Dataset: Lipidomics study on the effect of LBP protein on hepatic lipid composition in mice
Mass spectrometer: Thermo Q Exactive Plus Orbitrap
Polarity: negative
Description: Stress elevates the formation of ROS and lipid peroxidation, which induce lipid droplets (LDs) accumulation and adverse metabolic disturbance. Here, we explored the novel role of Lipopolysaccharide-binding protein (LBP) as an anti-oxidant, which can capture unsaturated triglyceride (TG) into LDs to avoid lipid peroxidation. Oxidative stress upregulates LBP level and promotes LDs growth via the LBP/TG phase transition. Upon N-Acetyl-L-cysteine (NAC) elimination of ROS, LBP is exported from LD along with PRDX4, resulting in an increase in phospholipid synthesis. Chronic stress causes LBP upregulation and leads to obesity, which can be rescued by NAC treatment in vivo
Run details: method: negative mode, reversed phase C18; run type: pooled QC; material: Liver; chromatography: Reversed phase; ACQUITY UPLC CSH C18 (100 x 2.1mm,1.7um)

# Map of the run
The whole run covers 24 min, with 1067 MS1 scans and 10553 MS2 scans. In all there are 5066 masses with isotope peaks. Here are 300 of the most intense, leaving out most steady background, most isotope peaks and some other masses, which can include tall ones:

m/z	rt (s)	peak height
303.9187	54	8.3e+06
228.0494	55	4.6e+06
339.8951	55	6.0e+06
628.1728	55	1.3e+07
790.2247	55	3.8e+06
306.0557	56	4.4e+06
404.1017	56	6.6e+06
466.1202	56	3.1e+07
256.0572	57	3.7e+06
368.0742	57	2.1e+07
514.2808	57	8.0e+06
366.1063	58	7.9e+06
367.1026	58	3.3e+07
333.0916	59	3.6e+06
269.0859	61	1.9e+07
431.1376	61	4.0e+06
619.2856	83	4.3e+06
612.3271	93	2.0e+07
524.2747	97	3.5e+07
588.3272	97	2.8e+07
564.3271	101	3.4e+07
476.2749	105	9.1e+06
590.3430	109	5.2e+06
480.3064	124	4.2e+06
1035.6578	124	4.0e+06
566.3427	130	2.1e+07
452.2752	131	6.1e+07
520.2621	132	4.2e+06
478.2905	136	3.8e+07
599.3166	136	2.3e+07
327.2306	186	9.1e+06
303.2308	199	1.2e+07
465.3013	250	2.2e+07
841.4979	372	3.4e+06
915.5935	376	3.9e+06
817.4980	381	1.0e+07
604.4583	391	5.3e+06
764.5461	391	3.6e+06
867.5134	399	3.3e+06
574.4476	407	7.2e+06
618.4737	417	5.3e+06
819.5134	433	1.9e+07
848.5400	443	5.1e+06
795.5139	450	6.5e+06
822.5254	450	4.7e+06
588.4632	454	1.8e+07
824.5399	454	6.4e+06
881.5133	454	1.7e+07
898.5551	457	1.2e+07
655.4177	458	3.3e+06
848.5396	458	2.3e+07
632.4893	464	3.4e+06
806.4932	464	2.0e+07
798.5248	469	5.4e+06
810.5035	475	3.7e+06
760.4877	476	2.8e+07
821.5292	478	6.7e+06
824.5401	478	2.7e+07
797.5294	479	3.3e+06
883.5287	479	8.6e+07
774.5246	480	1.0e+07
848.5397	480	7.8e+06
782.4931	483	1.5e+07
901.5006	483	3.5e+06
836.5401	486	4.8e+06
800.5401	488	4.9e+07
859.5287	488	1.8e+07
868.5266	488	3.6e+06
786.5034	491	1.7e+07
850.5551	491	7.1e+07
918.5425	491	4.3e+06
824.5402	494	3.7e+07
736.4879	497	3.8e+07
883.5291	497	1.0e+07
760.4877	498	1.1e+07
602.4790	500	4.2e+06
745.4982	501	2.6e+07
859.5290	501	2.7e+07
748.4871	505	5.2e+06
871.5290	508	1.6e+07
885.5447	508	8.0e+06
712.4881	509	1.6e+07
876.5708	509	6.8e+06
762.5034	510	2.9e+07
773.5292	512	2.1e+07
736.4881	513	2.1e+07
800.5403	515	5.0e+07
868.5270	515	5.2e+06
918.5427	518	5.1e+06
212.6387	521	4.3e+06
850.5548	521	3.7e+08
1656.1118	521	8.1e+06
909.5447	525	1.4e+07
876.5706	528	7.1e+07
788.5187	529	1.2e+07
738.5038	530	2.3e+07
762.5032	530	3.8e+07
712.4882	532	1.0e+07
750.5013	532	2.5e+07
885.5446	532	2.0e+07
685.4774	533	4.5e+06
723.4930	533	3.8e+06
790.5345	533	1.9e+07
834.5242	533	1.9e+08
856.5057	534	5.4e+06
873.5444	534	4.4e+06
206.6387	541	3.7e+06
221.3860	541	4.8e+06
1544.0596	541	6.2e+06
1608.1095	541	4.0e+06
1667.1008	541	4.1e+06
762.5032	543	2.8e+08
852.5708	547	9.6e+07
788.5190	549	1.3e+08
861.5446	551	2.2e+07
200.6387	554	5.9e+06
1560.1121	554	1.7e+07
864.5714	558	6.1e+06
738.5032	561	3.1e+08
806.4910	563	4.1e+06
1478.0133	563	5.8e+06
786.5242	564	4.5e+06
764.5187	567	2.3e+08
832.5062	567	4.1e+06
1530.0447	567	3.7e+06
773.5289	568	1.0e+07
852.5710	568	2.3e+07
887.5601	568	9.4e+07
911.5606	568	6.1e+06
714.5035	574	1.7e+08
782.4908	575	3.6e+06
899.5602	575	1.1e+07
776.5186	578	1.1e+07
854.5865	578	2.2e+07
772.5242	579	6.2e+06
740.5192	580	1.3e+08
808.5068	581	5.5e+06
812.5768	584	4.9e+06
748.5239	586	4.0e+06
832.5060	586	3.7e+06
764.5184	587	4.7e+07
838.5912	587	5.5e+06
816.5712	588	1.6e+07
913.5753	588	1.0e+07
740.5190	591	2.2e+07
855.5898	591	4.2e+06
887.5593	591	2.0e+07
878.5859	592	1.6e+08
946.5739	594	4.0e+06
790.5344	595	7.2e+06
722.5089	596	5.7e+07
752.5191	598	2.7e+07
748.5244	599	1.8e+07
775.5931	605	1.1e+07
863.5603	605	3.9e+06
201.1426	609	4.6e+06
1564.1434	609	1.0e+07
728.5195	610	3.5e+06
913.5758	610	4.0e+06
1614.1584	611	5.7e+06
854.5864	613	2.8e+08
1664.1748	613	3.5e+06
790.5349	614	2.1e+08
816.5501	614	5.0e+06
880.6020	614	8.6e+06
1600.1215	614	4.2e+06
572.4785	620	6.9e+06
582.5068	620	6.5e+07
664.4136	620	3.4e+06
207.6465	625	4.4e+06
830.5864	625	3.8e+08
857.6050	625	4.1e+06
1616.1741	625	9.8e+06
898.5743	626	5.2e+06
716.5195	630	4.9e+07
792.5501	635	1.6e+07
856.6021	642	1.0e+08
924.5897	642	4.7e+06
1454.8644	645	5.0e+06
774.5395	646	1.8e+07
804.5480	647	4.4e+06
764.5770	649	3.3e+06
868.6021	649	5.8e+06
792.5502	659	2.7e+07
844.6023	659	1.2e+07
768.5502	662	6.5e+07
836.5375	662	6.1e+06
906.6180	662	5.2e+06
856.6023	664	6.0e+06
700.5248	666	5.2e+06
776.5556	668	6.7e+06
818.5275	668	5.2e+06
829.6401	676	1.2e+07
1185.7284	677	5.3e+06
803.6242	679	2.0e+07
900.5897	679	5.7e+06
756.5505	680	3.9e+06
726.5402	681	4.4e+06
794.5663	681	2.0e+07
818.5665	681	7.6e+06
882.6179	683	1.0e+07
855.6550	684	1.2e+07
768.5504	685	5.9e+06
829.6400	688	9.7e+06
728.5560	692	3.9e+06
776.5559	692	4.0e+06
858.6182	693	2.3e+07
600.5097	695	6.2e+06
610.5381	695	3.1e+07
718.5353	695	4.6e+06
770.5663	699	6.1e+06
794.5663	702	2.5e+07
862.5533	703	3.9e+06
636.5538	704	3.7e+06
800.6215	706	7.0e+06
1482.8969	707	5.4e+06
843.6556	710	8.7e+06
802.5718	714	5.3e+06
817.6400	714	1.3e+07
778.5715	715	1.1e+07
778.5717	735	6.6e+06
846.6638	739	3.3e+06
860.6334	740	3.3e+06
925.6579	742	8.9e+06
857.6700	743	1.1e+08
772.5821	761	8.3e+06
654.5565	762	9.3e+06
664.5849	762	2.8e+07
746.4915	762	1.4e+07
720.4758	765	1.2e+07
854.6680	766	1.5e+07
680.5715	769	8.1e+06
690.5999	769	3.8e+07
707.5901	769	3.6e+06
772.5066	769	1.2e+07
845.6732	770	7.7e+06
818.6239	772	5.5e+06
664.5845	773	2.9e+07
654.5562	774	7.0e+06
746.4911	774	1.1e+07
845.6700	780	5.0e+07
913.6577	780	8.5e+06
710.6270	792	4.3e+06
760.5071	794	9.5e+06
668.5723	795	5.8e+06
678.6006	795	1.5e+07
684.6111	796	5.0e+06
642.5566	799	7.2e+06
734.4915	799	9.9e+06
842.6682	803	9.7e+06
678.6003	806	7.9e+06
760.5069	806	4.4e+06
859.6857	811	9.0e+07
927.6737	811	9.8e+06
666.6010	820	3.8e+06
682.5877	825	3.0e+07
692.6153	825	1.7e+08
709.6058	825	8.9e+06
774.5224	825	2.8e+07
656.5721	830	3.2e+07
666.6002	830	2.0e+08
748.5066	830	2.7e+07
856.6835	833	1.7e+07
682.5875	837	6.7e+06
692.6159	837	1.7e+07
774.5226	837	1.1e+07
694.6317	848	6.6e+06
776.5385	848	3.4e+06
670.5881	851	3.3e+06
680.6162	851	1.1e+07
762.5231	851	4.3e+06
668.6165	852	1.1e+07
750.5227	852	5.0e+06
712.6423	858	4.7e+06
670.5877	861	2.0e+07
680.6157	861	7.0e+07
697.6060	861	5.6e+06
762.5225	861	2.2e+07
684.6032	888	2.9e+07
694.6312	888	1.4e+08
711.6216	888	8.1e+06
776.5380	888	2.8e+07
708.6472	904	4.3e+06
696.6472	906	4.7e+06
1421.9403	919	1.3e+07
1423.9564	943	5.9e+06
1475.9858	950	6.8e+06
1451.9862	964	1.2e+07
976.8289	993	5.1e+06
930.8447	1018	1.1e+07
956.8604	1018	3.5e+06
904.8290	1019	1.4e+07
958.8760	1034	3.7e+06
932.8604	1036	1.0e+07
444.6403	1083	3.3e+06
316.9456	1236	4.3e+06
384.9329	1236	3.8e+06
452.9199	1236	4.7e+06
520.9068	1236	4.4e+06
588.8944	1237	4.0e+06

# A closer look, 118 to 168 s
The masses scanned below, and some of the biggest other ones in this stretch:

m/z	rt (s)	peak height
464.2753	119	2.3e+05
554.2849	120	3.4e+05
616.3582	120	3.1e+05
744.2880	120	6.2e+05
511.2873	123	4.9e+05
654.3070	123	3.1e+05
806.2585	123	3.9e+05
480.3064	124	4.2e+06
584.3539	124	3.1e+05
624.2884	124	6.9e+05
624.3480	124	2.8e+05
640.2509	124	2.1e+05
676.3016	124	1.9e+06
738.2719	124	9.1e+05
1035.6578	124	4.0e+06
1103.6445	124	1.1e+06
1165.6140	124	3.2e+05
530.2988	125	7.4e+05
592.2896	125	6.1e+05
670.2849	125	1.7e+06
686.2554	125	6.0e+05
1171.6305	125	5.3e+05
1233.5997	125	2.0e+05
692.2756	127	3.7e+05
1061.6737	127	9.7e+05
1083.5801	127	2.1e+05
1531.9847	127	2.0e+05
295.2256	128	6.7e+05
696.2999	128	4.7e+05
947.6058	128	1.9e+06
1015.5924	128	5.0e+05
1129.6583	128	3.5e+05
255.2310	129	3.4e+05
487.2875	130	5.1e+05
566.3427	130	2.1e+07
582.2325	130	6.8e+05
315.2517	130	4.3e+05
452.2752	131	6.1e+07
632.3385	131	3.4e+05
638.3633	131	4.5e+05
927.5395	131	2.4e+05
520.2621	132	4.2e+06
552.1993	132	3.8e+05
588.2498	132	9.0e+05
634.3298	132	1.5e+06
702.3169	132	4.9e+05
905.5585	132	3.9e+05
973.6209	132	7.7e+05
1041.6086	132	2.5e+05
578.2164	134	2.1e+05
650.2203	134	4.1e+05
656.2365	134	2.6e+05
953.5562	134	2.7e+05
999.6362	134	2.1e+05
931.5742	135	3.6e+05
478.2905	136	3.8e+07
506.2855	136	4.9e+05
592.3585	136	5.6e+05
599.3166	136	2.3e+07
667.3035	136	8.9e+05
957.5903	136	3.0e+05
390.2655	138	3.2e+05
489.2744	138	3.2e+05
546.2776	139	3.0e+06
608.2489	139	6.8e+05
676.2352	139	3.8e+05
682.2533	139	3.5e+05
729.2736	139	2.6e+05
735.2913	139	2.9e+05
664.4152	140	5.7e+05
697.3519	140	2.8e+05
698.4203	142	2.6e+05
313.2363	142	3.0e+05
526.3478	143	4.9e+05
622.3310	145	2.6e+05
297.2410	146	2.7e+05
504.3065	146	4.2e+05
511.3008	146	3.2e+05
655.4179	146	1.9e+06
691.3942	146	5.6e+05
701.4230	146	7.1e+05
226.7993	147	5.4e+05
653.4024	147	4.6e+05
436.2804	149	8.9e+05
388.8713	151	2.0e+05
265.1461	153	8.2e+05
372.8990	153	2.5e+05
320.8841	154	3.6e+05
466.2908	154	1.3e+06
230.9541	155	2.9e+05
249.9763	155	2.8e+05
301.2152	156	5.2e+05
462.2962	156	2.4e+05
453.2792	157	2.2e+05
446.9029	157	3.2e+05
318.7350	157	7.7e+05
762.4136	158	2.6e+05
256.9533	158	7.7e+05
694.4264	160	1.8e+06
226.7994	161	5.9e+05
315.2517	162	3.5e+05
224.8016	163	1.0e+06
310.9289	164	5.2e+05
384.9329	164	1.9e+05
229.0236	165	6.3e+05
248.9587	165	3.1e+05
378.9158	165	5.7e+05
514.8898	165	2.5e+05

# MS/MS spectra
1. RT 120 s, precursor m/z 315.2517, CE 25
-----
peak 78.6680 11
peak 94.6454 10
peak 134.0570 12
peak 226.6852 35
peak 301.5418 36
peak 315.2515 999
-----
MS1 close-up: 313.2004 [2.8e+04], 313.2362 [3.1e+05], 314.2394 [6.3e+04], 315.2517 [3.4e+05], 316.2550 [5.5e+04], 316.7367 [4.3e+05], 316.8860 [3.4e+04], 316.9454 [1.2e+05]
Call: Tentative composition C18H35O4-. This scan alone may not settle the call.

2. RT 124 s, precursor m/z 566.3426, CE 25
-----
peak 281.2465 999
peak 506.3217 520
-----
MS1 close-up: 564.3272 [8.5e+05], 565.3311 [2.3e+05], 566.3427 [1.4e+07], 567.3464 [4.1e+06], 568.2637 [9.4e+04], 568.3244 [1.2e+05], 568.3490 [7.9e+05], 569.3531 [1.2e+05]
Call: Likely formula C26H52NO7P ([M+HCOO]-, ion C27H53NO9P-). Likely class: Glycerophospholipids.
Annotated peaks:
m/z 506.3217 C25H49NO7P- loss of C2H4O2
m/z 281.2465 C18H33O2-

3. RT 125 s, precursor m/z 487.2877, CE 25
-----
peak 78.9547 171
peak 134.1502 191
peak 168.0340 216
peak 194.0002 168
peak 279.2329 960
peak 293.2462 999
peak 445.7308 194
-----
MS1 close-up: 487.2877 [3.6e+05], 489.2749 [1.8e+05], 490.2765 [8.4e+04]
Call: The ion is C25H43O9-. This scan alone may not settle the call.

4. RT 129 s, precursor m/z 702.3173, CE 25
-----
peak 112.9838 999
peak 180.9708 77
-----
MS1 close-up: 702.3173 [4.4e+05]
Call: Tentative composition C31H52F3NO11P-. Another ion of the same compound would help confirm this.
Annotated peaks:
m/z 180.9708 CH4F2O6P-

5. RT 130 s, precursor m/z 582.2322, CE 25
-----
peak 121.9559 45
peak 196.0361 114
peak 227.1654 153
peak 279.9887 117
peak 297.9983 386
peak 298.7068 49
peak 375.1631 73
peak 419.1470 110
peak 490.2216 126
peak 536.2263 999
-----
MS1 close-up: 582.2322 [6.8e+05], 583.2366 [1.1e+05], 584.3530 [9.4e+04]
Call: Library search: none. Formula: undetermined. Mass differences fit CH2O2 to 536.2263.

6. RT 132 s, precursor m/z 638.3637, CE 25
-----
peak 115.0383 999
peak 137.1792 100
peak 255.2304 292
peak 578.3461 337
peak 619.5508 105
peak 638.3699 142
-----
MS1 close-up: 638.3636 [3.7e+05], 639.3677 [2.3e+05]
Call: Tentative composition C30H57NO11P-. Likely class: Glycerophospholipids. This scan alone may not settle the call.
Annotated peaks:
m/z 638.3699 C30H57NO11P- precursor
m/z 255.2304 C16H31O2-
m/z 115.0383 C5H7O3-

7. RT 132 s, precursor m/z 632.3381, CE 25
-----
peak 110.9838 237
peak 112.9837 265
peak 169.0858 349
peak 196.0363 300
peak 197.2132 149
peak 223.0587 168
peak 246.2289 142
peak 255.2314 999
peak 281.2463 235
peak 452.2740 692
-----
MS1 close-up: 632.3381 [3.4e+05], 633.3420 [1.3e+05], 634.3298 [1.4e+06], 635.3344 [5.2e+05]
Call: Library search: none. Formula: undetermined. Mass differences fit C6H12O6 to 452.2740.

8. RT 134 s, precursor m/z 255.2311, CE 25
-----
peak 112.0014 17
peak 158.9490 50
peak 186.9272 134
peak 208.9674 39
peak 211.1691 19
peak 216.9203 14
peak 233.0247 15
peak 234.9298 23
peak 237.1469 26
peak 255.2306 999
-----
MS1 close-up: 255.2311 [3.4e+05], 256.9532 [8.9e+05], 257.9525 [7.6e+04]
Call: The ion is C16H31O2-. May be an in-source fragment.

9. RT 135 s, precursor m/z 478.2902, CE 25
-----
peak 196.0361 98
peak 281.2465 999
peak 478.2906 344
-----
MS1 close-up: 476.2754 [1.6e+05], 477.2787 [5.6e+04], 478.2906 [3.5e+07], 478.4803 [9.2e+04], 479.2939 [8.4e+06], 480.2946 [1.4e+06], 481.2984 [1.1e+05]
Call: A weak lead: LPE 18:1, C23H46NO7P, [M-H]-.
Annotated peaks:
m/z 478.2906 C23H45NO7P- precursor
m/z 281.2465 C18H33O2-
m/z 196.0361 C5H11NO5P-

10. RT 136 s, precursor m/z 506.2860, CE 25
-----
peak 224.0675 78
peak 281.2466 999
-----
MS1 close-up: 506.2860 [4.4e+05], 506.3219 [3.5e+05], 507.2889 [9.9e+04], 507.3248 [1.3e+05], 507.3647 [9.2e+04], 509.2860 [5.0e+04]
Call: Tentative composition C24H45NO8P-.
Annotated peaks:
m/z 281.2466 C18H33O2-
m/z 224.0675 C7H15NO5P-

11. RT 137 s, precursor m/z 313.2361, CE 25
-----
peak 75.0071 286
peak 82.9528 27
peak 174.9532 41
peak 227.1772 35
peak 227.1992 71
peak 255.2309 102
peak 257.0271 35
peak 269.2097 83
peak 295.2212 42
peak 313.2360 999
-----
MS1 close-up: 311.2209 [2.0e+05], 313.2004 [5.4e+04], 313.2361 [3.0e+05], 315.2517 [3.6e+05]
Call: Likely formula C18H34O4 ([M-H]-, ion C18H33O4-).

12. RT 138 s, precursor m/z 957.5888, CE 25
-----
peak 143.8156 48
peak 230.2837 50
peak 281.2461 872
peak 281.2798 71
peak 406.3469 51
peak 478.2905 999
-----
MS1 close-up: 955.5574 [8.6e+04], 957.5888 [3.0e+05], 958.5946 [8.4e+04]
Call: Elutes with scan 9, and together they fit one molecule, C23H46NO7P, as [M-H]- there and [2M-H]- here. That would make the ion C46H91N2O14P2-.
Annotated peaks:
m/z 478.2905 C23H45NO7P-
m/z 281.2461 C18H33O2-

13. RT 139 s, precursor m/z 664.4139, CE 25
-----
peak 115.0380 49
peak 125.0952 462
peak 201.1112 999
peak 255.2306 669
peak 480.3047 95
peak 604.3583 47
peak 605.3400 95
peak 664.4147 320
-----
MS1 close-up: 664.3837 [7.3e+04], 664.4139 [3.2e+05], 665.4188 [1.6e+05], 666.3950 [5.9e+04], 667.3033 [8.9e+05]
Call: Likely formula C33H64NO10P ([M-H]-, ion C33H63NO10P-). Likely class: Glycerophospholipids.
Annotated peaks:
m/z 664.4147 C33H63NO10P- precursor
m/z 605.3400 C30H54O10P- loss of C3H9N
m/z 604.3583 C30H55NO9P- loss of C3H8O
m/z 480.3047 C23H47NO7P-
m/z 255.2306 C16H31O2-
m/z 201.1112 C10H17O4-
m/z 125.0952 C8H13O-

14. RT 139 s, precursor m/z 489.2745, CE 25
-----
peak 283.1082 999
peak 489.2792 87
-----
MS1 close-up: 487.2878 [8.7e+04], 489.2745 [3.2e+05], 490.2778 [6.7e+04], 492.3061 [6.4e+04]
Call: Tentative composition C28H42O5P-. This scan alone may not settle the call.
Annotated peaks:
m/z 489.2792 C28H42O5P- precursor
m/z 283.1082 C14H20O4P-

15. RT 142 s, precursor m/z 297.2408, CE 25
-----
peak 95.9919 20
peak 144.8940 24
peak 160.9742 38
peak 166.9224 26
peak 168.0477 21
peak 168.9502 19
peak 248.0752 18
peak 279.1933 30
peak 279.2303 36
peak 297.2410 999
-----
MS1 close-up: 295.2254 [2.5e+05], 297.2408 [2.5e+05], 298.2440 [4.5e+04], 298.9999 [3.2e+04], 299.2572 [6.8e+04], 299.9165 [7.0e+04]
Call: Tentative composition C18H33O3-. This scan alone may not settle the call.

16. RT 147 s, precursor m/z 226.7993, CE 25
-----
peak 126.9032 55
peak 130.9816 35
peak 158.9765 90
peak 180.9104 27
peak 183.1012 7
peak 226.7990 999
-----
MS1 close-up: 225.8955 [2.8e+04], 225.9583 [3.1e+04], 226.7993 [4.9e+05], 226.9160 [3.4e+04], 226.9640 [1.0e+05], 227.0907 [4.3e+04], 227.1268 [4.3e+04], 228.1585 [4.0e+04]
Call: Reads as inorganic or metal-containing ion.

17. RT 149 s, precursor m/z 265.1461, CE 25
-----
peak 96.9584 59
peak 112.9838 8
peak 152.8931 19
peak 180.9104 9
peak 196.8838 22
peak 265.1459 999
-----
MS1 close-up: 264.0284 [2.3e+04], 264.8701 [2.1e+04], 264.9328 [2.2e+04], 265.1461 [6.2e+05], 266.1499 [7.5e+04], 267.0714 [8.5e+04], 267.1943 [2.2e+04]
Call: Reads as inorganic or metal-containing ion.

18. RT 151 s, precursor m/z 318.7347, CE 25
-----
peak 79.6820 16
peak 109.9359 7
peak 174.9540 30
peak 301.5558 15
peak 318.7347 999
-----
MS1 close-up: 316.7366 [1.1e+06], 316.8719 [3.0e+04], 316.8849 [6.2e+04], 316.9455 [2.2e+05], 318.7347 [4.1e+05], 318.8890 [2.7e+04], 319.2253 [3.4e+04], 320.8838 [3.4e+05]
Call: Reads as inorganic or metal-containing ion. This scan alone may not settle the call.

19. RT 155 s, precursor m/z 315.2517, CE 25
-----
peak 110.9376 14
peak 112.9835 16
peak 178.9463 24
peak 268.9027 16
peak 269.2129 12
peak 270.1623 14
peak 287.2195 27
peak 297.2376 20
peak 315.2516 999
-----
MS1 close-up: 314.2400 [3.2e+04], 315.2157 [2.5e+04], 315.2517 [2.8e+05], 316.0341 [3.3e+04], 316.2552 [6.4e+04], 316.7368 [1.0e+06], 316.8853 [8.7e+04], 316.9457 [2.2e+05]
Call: Tentative composition C18H35O4-. This scan alone may not settle the call.

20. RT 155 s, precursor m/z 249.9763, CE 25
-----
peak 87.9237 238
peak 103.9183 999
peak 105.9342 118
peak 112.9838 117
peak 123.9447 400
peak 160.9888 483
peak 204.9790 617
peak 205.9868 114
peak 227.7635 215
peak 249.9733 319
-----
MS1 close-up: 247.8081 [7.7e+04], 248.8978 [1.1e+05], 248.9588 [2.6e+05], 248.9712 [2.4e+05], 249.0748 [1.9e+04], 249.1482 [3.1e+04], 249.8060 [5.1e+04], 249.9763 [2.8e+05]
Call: Reads as inorganic or metal-containing ion.

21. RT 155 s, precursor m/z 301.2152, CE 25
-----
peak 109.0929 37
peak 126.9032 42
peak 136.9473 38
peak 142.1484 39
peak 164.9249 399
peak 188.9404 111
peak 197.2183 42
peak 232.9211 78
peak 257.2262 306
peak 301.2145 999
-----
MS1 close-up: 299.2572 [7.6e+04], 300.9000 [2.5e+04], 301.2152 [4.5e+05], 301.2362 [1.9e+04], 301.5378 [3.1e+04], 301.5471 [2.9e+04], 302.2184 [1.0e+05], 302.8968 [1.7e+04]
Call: The ion is C20H29O2-. This scan alone may not settle the call.

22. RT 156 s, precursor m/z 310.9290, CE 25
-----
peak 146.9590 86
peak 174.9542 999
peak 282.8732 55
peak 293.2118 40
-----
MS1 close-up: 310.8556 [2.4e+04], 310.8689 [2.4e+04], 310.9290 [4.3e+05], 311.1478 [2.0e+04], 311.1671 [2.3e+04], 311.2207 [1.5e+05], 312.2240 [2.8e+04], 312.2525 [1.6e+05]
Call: Reads as inorganic or metal-containing ion.

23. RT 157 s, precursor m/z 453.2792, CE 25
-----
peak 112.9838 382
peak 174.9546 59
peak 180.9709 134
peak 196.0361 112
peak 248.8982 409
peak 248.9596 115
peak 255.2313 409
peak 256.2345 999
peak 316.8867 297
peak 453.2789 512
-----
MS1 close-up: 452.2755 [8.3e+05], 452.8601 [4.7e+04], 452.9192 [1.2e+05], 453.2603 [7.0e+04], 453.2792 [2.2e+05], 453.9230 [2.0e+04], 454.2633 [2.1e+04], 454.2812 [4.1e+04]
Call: The ion is C21H43NO7P-. What was isolated is the M+1 isotope of that ion. The spectrum may be mixed.

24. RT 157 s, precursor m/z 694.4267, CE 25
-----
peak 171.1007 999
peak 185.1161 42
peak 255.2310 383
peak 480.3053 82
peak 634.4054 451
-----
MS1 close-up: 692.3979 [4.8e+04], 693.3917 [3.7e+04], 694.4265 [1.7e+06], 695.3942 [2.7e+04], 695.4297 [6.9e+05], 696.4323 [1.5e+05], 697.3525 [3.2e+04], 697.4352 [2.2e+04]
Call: [M+HCOO]- of PC 25:1;O, C33H64NO9P.
Annotated peaks:
m/z 634.4054 C32H61NO9P- loss of C2H4O2
m/z 480.3053 C23H47NO7P-
m/z 255.2310 C16H31O2-
m/z 185.1161 C10H17O3-
m/z 171.1007 C9H15O3-

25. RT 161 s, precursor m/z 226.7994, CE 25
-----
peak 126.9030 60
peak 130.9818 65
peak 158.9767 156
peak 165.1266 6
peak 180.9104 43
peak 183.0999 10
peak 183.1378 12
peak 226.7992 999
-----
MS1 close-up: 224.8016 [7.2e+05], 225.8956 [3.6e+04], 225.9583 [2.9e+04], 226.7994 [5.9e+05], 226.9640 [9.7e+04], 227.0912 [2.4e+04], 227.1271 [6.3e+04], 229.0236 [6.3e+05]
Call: Reads as inorganic or metal-containing ion.

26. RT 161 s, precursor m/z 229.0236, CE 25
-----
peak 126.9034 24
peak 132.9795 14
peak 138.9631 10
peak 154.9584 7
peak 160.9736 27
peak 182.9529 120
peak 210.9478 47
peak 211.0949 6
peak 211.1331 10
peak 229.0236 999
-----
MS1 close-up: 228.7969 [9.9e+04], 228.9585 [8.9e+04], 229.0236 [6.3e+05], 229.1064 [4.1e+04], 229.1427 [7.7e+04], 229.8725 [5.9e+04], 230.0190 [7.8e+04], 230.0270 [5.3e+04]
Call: Reads as inorganic or metal-containing ion.

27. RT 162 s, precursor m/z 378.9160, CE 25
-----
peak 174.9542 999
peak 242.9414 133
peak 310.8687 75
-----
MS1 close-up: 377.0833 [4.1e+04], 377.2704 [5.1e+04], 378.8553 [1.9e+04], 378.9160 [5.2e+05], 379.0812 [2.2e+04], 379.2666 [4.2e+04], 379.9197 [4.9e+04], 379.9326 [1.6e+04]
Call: Reads as inorganic or metal-containing ion.

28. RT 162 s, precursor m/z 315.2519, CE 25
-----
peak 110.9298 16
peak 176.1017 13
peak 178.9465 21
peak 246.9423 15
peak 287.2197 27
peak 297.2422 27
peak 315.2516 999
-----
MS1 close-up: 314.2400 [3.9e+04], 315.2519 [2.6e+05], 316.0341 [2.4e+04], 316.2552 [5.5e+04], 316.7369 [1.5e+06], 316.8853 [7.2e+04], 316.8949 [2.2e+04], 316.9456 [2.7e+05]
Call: Tentative composition C18H35O4-. This scan alone may not settle the call.

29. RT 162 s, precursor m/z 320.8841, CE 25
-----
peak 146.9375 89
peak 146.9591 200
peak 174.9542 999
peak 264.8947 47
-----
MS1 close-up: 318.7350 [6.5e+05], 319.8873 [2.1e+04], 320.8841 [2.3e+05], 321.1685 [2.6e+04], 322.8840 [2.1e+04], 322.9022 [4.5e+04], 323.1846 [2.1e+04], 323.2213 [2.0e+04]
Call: Reads as inorganic or metal-containing ion.

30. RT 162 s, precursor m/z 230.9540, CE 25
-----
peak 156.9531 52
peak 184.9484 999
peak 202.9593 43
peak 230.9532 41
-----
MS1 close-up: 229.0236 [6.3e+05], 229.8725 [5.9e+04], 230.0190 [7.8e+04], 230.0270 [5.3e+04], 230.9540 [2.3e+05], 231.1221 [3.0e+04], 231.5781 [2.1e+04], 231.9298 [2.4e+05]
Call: Reads as inorganic or metal-containing ion.

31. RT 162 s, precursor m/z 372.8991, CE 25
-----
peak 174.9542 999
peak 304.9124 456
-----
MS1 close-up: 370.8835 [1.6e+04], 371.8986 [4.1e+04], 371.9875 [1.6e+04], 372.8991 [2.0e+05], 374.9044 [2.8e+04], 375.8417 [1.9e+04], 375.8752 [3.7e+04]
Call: Reads as inorganic or metal-containing ion.

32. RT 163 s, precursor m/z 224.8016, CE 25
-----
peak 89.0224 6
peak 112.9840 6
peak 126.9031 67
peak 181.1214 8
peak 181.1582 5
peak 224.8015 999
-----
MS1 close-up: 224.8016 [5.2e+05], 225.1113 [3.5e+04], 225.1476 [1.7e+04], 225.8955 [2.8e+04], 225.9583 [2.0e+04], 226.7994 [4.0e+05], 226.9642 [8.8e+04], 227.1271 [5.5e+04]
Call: Reads as inorganic or metal-containing ion. This scan alone may not settle the call.

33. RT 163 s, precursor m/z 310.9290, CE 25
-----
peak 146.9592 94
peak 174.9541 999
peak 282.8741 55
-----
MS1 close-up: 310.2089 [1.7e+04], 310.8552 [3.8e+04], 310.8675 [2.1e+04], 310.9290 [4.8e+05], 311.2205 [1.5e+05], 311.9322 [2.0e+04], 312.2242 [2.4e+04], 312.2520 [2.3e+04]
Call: Reads as inorganic or metal-containing ion.

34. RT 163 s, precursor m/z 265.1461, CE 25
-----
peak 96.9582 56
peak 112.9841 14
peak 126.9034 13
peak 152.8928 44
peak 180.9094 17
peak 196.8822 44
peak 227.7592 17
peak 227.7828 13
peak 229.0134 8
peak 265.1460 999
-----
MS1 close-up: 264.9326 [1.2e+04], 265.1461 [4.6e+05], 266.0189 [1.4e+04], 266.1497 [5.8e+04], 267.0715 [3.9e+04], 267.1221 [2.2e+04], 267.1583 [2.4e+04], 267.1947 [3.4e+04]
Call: Reads as inorganic or metal-containing ion.

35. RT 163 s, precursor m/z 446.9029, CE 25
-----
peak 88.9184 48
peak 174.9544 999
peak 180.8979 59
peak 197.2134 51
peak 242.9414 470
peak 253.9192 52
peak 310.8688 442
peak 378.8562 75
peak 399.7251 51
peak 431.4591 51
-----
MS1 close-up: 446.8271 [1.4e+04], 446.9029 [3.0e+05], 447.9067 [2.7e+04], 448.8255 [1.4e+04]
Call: Reads as inorganic or metal-containing ion.

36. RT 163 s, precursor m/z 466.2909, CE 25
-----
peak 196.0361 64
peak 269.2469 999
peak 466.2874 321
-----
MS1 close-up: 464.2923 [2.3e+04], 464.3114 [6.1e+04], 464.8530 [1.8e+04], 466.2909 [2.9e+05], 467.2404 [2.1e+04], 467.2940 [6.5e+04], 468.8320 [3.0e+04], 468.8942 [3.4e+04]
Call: Probably LPE 17:0, C22H46NO7P, as [M-H]-.
Annotated peaks:
m/z 466.2874 C22H45NO7P- precursor
m/z 269.2469 C17H33O2-
m/z 196.0361 C5H11NO5P-

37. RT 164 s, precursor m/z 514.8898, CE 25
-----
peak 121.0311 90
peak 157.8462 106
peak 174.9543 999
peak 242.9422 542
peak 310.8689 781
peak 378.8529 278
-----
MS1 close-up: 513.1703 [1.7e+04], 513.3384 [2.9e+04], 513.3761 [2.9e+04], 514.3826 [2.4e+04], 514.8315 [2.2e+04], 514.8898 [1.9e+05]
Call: Reads as inorganic or metal-containing ion.

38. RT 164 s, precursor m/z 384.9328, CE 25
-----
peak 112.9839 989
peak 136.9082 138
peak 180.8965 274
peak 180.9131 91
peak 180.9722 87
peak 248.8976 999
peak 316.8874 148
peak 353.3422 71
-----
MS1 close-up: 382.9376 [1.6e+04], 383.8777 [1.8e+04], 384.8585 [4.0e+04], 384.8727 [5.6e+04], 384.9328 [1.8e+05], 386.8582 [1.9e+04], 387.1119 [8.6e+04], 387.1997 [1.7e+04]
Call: Reads as inorganic or metal-containing ion.

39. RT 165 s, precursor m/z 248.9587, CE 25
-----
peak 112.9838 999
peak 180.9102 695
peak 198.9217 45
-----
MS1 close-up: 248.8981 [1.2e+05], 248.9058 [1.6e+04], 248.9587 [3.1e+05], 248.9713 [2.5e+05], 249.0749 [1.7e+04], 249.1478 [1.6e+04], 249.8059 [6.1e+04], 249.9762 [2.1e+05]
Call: Tentative composition C10H2O6P-. May be an in-source fragment. The spectrum may be mixed.

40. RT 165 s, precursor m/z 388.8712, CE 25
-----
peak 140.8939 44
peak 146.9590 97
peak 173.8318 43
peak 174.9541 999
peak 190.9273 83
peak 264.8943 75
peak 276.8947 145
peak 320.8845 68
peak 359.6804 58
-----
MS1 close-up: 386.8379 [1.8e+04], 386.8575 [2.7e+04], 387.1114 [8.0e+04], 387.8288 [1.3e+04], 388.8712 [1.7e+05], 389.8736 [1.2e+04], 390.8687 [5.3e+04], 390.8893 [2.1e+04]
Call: Reads as inorganic or metal-containing ion.

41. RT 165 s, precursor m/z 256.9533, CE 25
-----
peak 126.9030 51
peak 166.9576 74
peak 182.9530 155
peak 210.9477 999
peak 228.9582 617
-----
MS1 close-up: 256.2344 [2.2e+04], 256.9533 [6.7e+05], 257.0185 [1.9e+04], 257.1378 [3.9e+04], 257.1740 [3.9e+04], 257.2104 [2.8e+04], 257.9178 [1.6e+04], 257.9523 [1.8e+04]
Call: Reads as inorganic or metal-containing ion.

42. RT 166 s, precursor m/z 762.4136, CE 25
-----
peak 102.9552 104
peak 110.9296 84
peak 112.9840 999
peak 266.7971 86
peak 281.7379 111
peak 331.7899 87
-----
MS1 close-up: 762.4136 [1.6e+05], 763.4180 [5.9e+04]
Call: Elutes with scan 24, and the two masses fit one molecule, C33H64NO9P, as [M+HCOO]- there and [M+HCOO+HCOONa]- here. That would make the ion C35H66NNaO13P-.
Annotated peaks:
m/z 112.9840 C2H2NaO4-
m/z 102.9552 HNaO3P-

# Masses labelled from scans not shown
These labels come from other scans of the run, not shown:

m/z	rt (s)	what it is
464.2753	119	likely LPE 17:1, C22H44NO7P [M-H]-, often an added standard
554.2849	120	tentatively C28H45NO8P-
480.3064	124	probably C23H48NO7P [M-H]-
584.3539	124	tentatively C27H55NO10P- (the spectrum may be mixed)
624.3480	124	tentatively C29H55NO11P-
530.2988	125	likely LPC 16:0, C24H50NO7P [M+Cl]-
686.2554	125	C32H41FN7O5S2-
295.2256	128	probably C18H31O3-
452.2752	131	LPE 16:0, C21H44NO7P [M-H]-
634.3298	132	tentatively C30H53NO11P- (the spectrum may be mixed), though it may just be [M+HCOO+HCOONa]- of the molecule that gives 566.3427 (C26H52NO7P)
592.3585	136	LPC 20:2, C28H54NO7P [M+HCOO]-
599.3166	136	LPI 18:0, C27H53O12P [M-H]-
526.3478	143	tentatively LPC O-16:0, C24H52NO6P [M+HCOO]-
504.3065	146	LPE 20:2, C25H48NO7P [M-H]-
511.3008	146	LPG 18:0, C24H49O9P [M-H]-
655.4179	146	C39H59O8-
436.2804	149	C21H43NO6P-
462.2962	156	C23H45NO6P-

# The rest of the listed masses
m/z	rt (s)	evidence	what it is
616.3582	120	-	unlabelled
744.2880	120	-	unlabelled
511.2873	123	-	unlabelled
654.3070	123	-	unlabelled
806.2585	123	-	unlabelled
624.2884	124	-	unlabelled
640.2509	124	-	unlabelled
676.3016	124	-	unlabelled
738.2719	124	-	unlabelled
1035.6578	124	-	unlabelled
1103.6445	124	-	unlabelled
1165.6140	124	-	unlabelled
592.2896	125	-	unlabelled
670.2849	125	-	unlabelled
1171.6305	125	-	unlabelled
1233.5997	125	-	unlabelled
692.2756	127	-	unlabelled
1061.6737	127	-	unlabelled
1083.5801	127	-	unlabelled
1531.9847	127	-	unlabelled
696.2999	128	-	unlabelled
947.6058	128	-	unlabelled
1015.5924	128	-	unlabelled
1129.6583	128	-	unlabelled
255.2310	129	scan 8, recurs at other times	probably C16H31O2- (perhaps background, or a peak's tail)
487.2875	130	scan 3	probably C25H43O9-
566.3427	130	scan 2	probably C26H52NO7P [M+HCOO]-
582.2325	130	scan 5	unlabelled
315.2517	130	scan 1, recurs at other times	tentatively C18H35O4- (perhaps background, or a peak's tail)
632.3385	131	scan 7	unlabelled
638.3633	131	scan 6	tentatively C30H57NO11P-
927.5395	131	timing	probably [2M+Na-2H]- of the molecule that gives 452.2752 (LPE 16:0)
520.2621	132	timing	probably [M-H+HCOONa]- of the molecule that gives 452.2752 (LPE 16:0)
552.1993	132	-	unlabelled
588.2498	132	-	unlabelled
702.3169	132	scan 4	tentatively C31H52F3NO11P-
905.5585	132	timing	probably [2M-H]- of the molecule that gives 452.2752 (LPE 16:0)
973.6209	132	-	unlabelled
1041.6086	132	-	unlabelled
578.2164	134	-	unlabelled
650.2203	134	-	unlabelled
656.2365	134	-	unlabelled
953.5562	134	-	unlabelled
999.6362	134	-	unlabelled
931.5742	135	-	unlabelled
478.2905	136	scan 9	tentatively LPE 18:1, C23H46NO7P [M-H]-
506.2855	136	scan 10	tentatively C24H45NO8P-
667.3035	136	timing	probably [M-H+HCOONa]- of the molecule that gives 599.3166 (LPI 18:0)
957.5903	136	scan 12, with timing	probably [2M-H]- of the molecule that gives 478.2905 (tentatively LPE 18:1)
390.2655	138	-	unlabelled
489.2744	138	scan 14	tentatively C28H42O5P-
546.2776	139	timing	probably [M-H+HCOONa]- of the molecule that gives 478.2905 (tentatively LPE 18:1)
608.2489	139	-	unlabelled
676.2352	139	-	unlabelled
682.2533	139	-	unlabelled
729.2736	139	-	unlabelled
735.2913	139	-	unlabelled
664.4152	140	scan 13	probably C33H64NO10P [M-H]-
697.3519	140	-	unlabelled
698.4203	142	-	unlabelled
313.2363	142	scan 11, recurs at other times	probably C18H34O4 [M-H]- (perhaps background, or a peak's tail)
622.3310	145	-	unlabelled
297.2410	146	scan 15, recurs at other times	tentatively C18H33O3- (perhaps background, or a peak's tail)
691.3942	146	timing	probably [M+Cl]- of the molecule that gives 655.4179 (C39H60O8)
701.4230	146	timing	probably [M+HCOO]- of the molecule that gives 655.4179 (C39H60O8)
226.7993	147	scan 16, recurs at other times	probably an inorganic or metal-containing ion (perhaps background, or a peak's tail)
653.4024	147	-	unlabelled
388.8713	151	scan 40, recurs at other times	probably an inorganic or metal-containing ion (perhaps background, or a peak's tail)
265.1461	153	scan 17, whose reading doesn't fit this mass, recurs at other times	unlabelled (perhaps background, or a peak's tail)
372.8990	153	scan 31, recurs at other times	probably an inorganic or metal-containing ion (perhaps background, or a peak's tail)
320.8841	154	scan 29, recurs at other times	probably an inorganic or metal-containing ion (perhaps background, or a peak's tail)
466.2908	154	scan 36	likely LPE 17:0, C22H46NO7P [M-H]-
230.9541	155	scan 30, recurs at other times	probably an inorganic or metal-containing ion (perhaps background, or a peak's tail)
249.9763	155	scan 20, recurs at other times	probably an inorganic or metal-containing ion (perhaps background, or a peak's tail)
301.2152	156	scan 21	probably C20H29O2-
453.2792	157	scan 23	perhaps an isotope peak of C21H43NO7P-
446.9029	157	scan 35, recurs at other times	probably an inorganic or metal-containing ion (perhaps background, or a peak's tail)
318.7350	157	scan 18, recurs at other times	probably an inorganic or metal-containing ion (perhaps background, or a peak's tail)
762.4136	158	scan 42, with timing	probably [M+HCOO+HCOONa]- of the molecule that gives 694.4264 (PC 25:1;O)
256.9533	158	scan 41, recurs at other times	probably an inorganic or metal-containing ion (perhaps background, or a peak's tail)
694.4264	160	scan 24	PC 25:1;O, C33H64NO9P [M+HCOO]-
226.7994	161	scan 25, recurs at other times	probably an inorganic or metal-containing ion (perhaps background, or a peak's tail)
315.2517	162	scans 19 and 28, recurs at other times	tentatively C18H35O4- (perhaps background, or a peak's tail)
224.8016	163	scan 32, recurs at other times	probably an inorganic or metal-containing ion (perhaps background, or a peak's tail)
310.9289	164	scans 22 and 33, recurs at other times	probably an inorganic or metal-containing ion (perhaps background, or a peak's tail)
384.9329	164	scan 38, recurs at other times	probably an inorganic or metal-containing ion (perhaps background, or a peak's tail)
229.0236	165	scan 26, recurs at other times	probably an inorganic or metal-containing ion (perhaps background, or a peak's tail)
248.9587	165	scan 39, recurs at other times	tentatively C10H2O6P- (the spectrum may be mixed) (perhaps background, or a peak's tail)
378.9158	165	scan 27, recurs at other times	probably an inorganic or metal-containing ion (perhaps background, or a peak's tail)
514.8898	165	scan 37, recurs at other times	probably an inorganic or metal-containing ion (perhaps background, or a peak's tail)

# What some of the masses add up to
- At 131 s, 4 masses probably come from one molecule, LPE 16:0 (C21H44NO7P): 452.2752 [M-H]-, 520.2621 [M-H+HCOONa]-, 905.5585 [2M-H]- and 927.5395 [2M+Na-2H]-.
- At 136 s, 2 masses probably come from one molecule, LPI 18:0 (C27H53O12P): 599.3166 [M-H]- and 667.3035 [M-H+HCOONa]-.
- At 136 s, 3 masses probably come from one molecule, tentatively LPE 18:1 (C23H46NO7P): 478.2905 [M-H]-, 546.2776 [M-H+HCOONa]- and 957.5903 [2M-H]-.
- At 146 s, 3 masses probably come from one molecule, C39H60O8: 655.4179 [M-H]-, 701.4230 [M+HCOO]- and 691.3942 [M+Cl]-.
- At 160 s, 2 masses probably come from one molecule, PC 25:1;O (C33H64NO9P): 694.4264 [M+HCOO]- and 762.4136 [M+HCOO+HCOONa]-.